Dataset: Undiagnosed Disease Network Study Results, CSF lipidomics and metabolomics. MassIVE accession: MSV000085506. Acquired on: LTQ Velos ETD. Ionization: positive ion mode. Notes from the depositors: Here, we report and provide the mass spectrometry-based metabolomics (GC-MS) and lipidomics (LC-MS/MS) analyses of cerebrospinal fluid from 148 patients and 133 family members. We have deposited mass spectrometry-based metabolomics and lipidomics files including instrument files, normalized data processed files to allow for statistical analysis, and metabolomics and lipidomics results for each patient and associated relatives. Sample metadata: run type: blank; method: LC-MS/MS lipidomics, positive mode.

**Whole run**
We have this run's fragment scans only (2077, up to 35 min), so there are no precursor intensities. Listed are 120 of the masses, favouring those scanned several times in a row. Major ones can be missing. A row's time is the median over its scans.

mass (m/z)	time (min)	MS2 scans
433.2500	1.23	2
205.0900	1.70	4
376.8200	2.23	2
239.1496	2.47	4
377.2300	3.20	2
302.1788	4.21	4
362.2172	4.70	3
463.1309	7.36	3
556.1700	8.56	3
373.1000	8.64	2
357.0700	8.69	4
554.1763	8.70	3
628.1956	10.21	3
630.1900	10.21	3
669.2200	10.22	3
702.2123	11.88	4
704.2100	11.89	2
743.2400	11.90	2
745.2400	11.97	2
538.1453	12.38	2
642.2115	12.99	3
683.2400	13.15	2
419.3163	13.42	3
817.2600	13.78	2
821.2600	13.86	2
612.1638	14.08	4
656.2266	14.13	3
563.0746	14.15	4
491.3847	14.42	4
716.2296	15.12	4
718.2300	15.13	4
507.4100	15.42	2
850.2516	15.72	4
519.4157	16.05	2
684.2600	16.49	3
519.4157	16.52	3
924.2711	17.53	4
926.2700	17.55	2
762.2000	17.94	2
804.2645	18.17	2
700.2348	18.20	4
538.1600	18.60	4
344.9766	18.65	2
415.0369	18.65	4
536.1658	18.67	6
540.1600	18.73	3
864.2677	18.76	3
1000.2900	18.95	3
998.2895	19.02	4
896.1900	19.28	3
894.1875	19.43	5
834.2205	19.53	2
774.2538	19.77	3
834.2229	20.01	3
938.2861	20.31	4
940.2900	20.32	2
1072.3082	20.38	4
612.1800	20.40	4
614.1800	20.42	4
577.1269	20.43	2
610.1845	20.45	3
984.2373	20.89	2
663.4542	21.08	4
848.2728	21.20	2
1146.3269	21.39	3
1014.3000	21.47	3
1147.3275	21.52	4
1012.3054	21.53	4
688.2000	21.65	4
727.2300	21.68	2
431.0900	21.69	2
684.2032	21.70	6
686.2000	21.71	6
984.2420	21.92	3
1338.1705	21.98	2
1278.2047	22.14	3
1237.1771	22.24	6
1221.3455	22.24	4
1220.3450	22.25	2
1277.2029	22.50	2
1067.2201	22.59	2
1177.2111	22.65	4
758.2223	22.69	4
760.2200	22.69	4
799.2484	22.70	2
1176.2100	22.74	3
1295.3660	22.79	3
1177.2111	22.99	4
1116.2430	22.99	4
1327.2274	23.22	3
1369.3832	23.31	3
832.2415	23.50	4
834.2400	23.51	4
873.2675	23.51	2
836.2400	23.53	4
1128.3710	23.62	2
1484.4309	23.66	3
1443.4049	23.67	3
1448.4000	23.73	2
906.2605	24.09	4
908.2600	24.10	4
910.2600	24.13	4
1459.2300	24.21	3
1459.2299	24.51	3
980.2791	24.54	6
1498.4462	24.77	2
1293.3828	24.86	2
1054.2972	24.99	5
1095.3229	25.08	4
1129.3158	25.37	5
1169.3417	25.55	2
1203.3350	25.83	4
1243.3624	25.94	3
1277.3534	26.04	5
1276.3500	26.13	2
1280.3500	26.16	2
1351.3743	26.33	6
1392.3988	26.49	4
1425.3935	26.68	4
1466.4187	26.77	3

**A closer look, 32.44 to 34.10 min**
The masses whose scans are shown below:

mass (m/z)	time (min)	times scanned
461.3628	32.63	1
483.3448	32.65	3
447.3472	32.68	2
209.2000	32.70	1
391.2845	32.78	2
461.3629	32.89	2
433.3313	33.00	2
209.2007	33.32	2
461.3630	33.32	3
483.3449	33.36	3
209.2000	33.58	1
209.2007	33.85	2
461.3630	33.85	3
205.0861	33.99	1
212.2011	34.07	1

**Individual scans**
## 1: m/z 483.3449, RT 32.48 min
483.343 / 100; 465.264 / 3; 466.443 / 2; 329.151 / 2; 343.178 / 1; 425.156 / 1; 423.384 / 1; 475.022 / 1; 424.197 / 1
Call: Tentative composition C29H48NaO4+. This ion alone may not settle the call.

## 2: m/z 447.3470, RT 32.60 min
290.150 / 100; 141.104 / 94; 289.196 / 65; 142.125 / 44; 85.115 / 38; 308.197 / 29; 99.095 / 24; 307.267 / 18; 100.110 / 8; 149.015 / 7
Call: Tentative composition C28H47O4+. This scan alone may not settle the call. Some main peaks are unassigned, so the spectrum may be mixed.

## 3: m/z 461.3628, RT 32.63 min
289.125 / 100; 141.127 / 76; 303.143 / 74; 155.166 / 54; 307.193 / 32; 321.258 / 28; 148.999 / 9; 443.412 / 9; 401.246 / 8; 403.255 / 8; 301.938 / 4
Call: Tentative composition C29H49O4+. This scan alone may not settle the call. Some main peaks are unassigned, so the spectrum may be mixed.

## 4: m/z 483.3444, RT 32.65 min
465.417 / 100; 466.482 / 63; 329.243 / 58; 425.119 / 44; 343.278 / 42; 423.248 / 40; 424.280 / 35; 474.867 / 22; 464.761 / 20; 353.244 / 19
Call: Tentative composition C29H48NaO4+. This ion alone may not settle the call.

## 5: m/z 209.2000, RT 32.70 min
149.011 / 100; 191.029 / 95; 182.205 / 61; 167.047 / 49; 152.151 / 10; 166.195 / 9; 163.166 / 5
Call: Likely siloxane background ion. This scan alone may not settle the call.

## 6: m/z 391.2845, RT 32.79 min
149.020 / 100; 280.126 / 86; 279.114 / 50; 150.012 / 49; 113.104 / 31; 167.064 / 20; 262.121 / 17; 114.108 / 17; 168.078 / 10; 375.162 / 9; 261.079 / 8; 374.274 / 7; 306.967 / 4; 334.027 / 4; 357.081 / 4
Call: Tentative composition C24H39O4+. Some main peaks are unassigned, so the spectrum may be mixed.

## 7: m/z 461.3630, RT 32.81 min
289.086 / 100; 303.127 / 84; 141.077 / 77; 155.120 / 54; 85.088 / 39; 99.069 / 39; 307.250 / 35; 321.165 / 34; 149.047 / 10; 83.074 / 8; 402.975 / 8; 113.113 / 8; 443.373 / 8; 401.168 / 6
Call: Tentative composition C29H49O4+. This scan alone may not settle the call. Some main peaks are unassigned, so the spectrum may be mixed.

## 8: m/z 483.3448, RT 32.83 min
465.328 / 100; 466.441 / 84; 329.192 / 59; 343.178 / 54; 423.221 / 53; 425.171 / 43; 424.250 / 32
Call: Tentative composition C29H48NaO4+. This ion alone may not settle the call.

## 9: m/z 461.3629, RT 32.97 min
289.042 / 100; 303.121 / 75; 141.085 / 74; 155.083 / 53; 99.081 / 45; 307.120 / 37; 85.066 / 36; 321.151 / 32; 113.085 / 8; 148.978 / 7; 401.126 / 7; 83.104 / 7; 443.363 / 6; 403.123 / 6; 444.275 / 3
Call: Tentative composition C29H49O4+. This scan alone may not settle the call. Some main peaks are unassigned, so the spectrum may be mixed.

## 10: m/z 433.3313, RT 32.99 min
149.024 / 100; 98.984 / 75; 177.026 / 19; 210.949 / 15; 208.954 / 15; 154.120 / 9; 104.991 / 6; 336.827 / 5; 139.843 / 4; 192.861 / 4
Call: Tentative composition C27H45O4+.

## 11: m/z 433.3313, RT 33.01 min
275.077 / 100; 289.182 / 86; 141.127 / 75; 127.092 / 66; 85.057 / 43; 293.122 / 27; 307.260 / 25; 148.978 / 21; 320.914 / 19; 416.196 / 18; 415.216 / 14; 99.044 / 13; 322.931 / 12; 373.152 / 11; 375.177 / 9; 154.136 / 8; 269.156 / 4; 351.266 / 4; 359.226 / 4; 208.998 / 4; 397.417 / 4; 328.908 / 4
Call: Tentative composition C27H45O4+. Some main peaks are unassigned, so the spectrum may be mixed.

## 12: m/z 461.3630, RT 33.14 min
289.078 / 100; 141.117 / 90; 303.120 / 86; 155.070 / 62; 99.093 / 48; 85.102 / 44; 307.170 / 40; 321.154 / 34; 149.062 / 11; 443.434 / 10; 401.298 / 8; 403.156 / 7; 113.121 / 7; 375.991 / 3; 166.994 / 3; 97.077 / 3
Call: Small ions: 99.093 C5H11N2+, 85.102 C6H13+.

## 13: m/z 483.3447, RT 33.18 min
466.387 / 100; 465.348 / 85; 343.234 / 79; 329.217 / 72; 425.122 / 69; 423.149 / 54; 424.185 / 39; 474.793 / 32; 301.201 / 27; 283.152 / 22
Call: Tentative composition C29H48NaO4+. This ion alone may not settle the call.

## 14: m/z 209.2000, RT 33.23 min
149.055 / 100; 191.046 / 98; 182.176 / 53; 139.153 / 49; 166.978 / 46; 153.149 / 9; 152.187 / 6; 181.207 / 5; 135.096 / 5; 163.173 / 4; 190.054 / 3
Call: Tentative composition C13H25N2+. This scan alone may not settle the call. Some main peaks are unassigned, so the spectrum may be mixed.

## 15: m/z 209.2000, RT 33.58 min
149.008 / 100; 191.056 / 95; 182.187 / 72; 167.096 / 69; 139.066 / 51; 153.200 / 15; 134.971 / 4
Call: Tentative composition C13H25N2+. This scan alone may not settle the call. Some main peaks are unassigned, so the spectrum may be mixed.

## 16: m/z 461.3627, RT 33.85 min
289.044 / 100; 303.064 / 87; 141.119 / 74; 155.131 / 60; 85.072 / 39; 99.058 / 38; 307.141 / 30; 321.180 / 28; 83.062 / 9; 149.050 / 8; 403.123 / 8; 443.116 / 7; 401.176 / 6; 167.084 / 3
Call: Tentative composition C29H49O4+. This ion alone may not settle the call. Some main peaks are unassigned, so the spectrum may be mixed.

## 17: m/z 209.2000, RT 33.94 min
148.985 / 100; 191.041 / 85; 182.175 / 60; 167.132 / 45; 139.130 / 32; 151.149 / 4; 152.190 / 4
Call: Likely siloxane background ion. This scan alone may not settle the call.

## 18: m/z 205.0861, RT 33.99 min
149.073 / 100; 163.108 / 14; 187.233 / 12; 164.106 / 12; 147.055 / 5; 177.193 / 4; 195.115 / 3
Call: Tentative composition C12H13O3+. This scan alone may not settle the call. Some main peaks are unassigned, so the spectrum may be mixed.

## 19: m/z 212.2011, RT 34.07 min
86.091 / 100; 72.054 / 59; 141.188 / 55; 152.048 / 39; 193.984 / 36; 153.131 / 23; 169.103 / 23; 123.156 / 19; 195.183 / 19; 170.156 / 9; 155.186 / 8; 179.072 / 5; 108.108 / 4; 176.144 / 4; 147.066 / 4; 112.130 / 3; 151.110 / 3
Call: Tentative composition C13H26NO+. Some main peaks are unassigned, so the spectrum may be mixed.

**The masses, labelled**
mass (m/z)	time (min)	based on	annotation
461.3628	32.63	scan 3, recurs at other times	tentatively C29H49O4+ (the spectrum may be mixed) (perhaps background, or a peak's tail)
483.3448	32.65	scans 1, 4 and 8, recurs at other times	tentatively C29H48NaO4+ (perhaps background, or a peak's tail)
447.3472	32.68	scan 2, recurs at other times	tentatively C28H47O4+ (the spectrum may be mixed) (perhaps background, or a peak's tail)
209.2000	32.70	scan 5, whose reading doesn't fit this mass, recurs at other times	not assigned (perhaps background, or a peak's tail)
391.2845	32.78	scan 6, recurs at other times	tentatively C24H39O4+ (the spectrum may be mixed) (perhaps background, or a peak's tail)
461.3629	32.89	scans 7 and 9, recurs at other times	tentatively C29H49O4+ (the spectrum may be mixed) (perhaps background, or a peak's tail)
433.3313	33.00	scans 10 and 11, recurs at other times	tentatively C27H45O4+ (perhaps background, or a peak's tail)
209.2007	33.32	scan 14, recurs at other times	tentatively C13H25N2+ (the spectrum may be mixed) (perhaps background, or a peak's tail)
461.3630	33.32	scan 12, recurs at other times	not assigned (perhaps background, or a peak's tail)
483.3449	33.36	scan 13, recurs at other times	tentatively C29H48NaO4+ (perhaps background, or a peak's tail)
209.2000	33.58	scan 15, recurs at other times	tentatively C13H25N2+ (the spectrum may be mixed) (perhaps background, or a peak's tail)
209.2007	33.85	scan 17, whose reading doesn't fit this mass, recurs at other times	not assigned (perhaps background, or a peak's tail)
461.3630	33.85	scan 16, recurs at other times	tentatively C29H49O4+ (the spectrum may be mixed) (perhaps background, or a peak's tail)
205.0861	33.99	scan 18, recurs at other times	tentatively C12H13O3+ (the spectrum may be mixed) (perhaps background, or a peak's tail)
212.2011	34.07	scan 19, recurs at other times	tentatively C13H26NO+ (the spectrum may be mixed) (perhaps background, or a peak's tail)